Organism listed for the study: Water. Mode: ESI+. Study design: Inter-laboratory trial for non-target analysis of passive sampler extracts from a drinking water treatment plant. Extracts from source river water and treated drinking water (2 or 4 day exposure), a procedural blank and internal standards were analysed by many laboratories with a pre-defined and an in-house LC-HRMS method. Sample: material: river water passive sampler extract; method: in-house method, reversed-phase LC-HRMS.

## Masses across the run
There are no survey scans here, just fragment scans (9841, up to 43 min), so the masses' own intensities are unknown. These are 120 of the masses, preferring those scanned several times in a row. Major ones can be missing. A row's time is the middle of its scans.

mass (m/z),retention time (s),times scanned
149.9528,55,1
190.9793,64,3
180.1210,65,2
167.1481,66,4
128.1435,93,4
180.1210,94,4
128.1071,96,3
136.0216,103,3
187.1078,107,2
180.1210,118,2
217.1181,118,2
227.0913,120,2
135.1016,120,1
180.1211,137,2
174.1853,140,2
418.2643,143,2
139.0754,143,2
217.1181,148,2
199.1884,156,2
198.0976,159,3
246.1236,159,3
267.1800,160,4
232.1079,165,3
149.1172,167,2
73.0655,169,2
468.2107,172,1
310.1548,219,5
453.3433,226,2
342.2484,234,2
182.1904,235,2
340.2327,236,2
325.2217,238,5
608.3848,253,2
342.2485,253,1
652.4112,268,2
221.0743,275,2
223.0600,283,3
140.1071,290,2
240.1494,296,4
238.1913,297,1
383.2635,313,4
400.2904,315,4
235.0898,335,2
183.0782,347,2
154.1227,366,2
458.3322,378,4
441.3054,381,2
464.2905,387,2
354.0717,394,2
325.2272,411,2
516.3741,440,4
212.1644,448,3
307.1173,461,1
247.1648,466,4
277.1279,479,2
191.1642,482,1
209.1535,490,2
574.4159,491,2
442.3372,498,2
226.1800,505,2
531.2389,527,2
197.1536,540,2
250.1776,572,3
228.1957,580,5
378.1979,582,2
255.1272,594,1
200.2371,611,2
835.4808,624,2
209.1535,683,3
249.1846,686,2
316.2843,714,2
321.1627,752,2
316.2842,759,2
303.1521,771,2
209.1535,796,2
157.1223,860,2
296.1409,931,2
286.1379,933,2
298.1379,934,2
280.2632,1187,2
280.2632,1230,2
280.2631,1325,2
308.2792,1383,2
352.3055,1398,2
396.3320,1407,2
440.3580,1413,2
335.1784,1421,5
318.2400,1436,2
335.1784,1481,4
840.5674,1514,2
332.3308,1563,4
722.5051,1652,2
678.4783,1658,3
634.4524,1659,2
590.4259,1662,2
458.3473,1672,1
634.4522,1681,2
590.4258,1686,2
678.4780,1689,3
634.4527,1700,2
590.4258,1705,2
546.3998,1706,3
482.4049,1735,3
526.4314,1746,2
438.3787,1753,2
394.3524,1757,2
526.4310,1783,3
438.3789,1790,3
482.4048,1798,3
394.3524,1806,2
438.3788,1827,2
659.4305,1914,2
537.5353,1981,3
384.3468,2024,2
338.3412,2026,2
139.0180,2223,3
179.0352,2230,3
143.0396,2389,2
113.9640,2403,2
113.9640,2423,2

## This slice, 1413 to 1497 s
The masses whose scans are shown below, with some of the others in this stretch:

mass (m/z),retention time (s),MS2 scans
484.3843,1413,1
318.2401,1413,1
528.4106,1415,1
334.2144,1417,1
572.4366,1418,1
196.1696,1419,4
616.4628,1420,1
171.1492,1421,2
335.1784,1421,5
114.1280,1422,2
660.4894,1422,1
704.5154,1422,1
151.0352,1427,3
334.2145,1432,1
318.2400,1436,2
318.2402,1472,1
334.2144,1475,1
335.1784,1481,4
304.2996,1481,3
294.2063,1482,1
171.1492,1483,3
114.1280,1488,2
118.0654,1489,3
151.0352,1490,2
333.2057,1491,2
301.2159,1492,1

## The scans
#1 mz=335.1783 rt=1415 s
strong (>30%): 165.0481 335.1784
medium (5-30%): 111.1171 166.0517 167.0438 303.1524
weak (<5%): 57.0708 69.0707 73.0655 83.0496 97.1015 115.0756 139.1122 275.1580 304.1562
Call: Likely formula C18H26N2O2S ([M+H]+, ion C18H27N2O2S+). (p = 0.86).
Fragment ions: 111.1171 C8H15+ | 165.0481 C8H9N2S+ | 303.1524 C17H23N2OS+ | 335.1784 C18H27N2O2S+ precursor

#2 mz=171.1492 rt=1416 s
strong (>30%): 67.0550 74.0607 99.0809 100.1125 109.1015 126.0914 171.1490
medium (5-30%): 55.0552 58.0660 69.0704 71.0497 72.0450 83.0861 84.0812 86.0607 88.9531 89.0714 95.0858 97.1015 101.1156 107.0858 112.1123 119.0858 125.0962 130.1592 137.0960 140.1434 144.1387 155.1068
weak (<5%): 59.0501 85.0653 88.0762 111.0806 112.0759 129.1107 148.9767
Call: Likely formula C9H18N2O ([M+H]+, ion C9H19N2O+). (p = 0.86).
Fragment ions: 55.0552 C4H7+ | 58.0660 C3H8N+ | 59.0501 C3H7O+ | 67.0550 C5H7+ | 69.0704 C5H9+ | 71.0497 C4H7O+ | 72.0450 C3H6NO+ | 74.0607 C3H8NO+ | 83.0861 C6H11+ | 84.0812 C5H10N+ | 86.0607 C4H8NO+ | 89.0714 C3H9N2O+ | 95.0858 C7H11+ | 97.1015 C7H13+ | 99.0809 C6H11O+ | 100.1125 C6H14N+ | 107.0858 C8H11+ | 109.1015 C8H13+ | 112.0759 C6H10NO+ | 112.1123 C7H14N+ | 125.0962 C8H13O+ | 126.0914 C7H12NO+ | 144.1387 C8H18NO+ | 171.1490 C9H19N2O+ precursor

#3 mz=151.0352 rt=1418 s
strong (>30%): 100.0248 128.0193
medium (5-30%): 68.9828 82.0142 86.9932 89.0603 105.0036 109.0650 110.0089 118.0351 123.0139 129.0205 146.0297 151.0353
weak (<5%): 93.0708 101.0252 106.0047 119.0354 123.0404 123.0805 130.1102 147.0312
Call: Likely magnesium adduct ion: MgC5H7N2O2+. (p = 0.79)

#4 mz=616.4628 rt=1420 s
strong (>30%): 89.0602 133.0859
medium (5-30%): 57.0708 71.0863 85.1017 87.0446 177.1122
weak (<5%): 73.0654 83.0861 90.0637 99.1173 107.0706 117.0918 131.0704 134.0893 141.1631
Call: Likely formula C30H62O11 ([M+NH4]+, ion C30H66NO11+). (p = 0.99). Class: Organooxygen compounds.
Candidates for C30H62O11 [M+NH4]+, with the chance of each: CCCCCCCCCCOCCOCCOCCOCCOCCOCCOCCOCCOCCOCCO, p=0.46 | not listed, p=0.54
Fragment ions: 57.0708 C4H9+ | 71.0863 C5H11+ | 85.1017 C6H13+ | 87.0446 C4H7O2+ | 89.0602 C4H9O2+ | 133.0859 C6H13O3+ | 177.1122 C8H17O4+

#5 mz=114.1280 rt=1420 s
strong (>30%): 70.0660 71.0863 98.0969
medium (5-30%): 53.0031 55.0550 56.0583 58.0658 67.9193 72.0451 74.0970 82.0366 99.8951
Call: Best ion formula, uncertain: C7H16N+. (p = 0.67).
Fragment ions: 55.0550 C4H7+ | 58.0658 C3H8N+ | 70.0660 C4H8N+ | 71.0863 C5H11+ | 74.0970 C4H12N+ | 98.0969 C6H12N+

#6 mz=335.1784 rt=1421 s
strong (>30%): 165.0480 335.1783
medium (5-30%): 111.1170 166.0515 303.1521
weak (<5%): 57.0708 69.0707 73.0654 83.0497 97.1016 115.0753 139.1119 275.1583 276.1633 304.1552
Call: Likely formula C18H26N2O2S ([M+H]+, ion C18H27N2O2S+). (p = 0.86).
Fragment ions: 111.1170 C8H15+ | 165.0480 C8H9N2S+ | 303.1521 C17H23N2OS+ | 335.1783 C18H27N2O2S+ precursor

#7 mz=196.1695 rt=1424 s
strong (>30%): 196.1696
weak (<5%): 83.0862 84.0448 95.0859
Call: Likely formula C12H21NO ([M+H]+, ion C12H22NO+). (p = 0.71).
Fragment ions: 83.0862 C6H11+ | 84.0448 C4H6NO+ | 95.0859 C7H11+ | 196.1696 C12H22NO+ precursor

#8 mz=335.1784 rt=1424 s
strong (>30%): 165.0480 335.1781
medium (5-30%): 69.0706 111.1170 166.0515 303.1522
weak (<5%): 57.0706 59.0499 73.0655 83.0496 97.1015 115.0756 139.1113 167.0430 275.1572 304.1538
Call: Likely formula C18H26N2O2S ([M+H]+, ion C18H27N2O2S+). (p = 0.86).
Fragment ions: 69.0706 C5H9+ | 111.1170 C8H15+ | 139.1113 C9H15O+ | 165.0480 C8H9N2S+ | 303.1522 C17H23N2OS+ | 335.1781 C18H27N2O2S+ precursor

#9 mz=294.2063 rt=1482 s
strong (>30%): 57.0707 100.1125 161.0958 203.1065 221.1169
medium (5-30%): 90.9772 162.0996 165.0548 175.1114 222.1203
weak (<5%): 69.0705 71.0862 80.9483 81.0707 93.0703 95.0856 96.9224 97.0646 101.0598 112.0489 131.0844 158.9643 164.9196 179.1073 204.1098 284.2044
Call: Composition C17H28NO3+; not identified further. (p = 1.00).
Fragment ions: 57.0707 C4H9+ | 100.1125 C6H14N+ | 161.0958 C11H13O+ | 165.0548 C9H9O3+ | 175.1114 C12H15O+ | 221.1169 C13H17O3+

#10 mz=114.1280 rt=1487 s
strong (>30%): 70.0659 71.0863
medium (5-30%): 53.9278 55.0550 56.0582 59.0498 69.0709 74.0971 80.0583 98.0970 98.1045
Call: Best ion formula, uncertain: C7H16N+. (p = 0.67).
Fragment ions: 55.0550 C4H7+ | 69.0709 C5H9+ | 70.0659 C4H8N+ | 71.0863 C5H11+ | 74.0971 C4H12N+ | 98.0970 C6H12N+

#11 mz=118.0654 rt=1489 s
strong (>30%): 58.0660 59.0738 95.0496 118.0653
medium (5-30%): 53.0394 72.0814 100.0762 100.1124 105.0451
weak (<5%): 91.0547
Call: Composition C8H8N+; not identified further.

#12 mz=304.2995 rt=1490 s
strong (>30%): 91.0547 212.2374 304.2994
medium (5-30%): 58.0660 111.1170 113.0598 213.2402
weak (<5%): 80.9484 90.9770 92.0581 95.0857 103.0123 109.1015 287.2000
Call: Tentatively Benzododecinium, CCCCCCCCCCCC[N+](C)(C)Cc1ccccc1 or a related isomer (C21H38N, [M]+). (p = 0.64). Class: Benzene and substituted derivatives.
Fragment ions: 58.0660 C3H8N+ | 91.0547 C7H7+ | 111.1170 C8H15+ | 212.2374 C14H30N+ | 304.2994 C21H38N+ precursor

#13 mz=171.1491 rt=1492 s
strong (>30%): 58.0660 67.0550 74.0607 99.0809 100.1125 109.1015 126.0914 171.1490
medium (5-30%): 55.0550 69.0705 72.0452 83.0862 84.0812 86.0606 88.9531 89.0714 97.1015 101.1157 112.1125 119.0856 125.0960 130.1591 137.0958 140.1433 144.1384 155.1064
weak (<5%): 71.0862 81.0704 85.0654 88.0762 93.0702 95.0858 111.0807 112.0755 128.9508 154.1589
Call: Likely formula C9H18N2O ([M+H]+, ion C9H19N2O+). (p = 0.87).
Fragment ions: 55.0550 C4H7+ | 58.0660 C3H8N+ | 67.0550 C5H7+ | 69.0705 C5H9+ | 72.0452 C3H6NO+ | 74.0607 C3H8NO+ | 83.0862 C6H11+ | 84.0812 C5H10N+ | 85.0654 C5H9O+ | 86.0606 C4H8NO+ | 89.0714 C3H9N2O+ | 97.1015 C7H13+ | 99.0809 C6H11O+ | 100.1125 C6H14N+ | 109.1015 C8H13+ | 112.0755 C6H10NO+ | 112.1125 C7H14N+ | 125.0960 C8H13O+ | 126.0914 C7H12NO+ | 144.1384 C8H18NO+ | 171.1490 C9H19N2O+ precursor

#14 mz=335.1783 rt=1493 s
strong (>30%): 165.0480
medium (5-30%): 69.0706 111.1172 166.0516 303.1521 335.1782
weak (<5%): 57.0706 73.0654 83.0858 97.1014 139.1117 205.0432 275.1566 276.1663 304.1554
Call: Likely formula C18H26N2O2S ([M+H]+, ion C18H27N2O2S+). (p = 0.86).
Fragment ions: 69.0706 C5H9+ | 111.1172 C8H15+ | 165.0480 C8H9N2S+ | 303.1521 C17H23N2OS+ | 335.1782 C18H27N2O2S+ precursor

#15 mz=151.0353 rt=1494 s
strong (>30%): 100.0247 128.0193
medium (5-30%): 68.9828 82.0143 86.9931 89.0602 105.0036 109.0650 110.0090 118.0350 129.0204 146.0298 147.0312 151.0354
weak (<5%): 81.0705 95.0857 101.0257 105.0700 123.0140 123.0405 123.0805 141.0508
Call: Likely magnesium adduct ion: MgC5H7N2O2+. (p = 0.79)

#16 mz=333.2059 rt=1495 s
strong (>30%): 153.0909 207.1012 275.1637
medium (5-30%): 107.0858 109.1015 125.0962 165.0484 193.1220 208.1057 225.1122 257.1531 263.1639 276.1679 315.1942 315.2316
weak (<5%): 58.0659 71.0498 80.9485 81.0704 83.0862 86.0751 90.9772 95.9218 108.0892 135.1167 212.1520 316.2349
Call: Tentatively Cannabichromanon, CCCCCc1cc(O)c2c(c1)OC(C)(C)C(CCC(C)=O)C2=O or a related isomer (C20H28O4, [M+H]+). (p = 0.52). Class: Benzopyrans.
Candidates for C20H28O4 [M+H]+, with the chance of each: Cannabichromanon, CCCCCc1cc(O)c2c(c1)OC(C)(C)C(CCC(C)=O)C2=O, p=0.47 | not listed, p=0.53
Fragment ions: 71.0498 C4H7O+ | 107.0858 C8H11+ | 109.1015 C8H13+ | 125.0962 C8H13O+ | 153.0909 C9H13O2+ | 193.1220 C12H17O2+ | 207.1012 C12H15O3+ | 225.1122 C12H17O4+ | 257.1531 C17H21O2+ | 263.1639 C16H23O3+ | 275.1637 C17H23O3+

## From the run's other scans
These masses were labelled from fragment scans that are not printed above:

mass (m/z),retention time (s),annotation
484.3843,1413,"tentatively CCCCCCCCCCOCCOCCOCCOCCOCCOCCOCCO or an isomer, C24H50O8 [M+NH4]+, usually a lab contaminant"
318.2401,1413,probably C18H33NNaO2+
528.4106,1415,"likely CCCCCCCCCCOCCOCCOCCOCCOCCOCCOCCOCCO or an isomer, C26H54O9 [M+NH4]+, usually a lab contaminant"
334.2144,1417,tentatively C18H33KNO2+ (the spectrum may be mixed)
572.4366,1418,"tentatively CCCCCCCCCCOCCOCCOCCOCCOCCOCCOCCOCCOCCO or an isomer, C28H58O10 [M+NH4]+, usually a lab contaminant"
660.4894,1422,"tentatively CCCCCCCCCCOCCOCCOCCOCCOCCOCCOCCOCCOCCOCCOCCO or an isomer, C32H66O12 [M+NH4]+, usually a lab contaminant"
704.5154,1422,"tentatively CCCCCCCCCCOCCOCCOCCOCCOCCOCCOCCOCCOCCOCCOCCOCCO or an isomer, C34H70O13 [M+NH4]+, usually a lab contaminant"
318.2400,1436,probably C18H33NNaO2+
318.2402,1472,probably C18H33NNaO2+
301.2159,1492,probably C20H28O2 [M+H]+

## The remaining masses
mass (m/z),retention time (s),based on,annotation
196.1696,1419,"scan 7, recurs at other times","probably C12H21NO [M+H]+ (perhaps background, or a peak's tail)"
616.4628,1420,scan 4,"probably C30H62O11 [M+NH4]+, in a PEG-type series, so probably a contaminant"
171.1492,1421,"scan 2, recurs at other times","probably C9H18N2O [M+H]+ (perhaps background, or a peak's tail)"
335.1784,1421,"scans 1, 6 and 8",probably C18H26N2O2S [M+H]+
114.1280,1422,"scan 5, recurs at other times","tentatively C7H16N+ (perhaps background, or a peak's tail)"
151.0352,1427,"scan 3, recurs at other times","probably a magnesium adduct ion (perhaps background, or a peak's tail)"
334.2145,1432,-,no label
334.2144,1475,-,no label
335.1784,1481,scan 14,probably C18H26N2O2S [M+H]+
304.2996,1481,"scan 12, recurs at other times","tentatively Benzododecinium or an isomer, C21H38N [M]+, usually a lab contaminant (perhaps background, or a peak's tail)"
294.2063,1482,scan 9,C17H28NO3+
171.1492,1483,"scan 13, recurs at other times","probably C9H18N2O [M+H]+ (perhaps background, or a peak's tail)"
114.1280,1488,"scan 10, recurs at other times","tentatively C7H16N+ (perhaps background, or a peak's tail)"
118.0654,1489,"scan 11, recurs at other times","probably C8H8N+ (perhaps background, or a peak's tail)"
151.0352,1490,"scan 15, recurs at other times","probably a magnesium adduct ion (perhaps background, or a peak's tail)"
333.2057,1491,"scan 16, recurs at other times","tentatively Cannabichromanon or an isomer, C20H28O4 [M+H]+ (perhaps background, or a peak's tail)"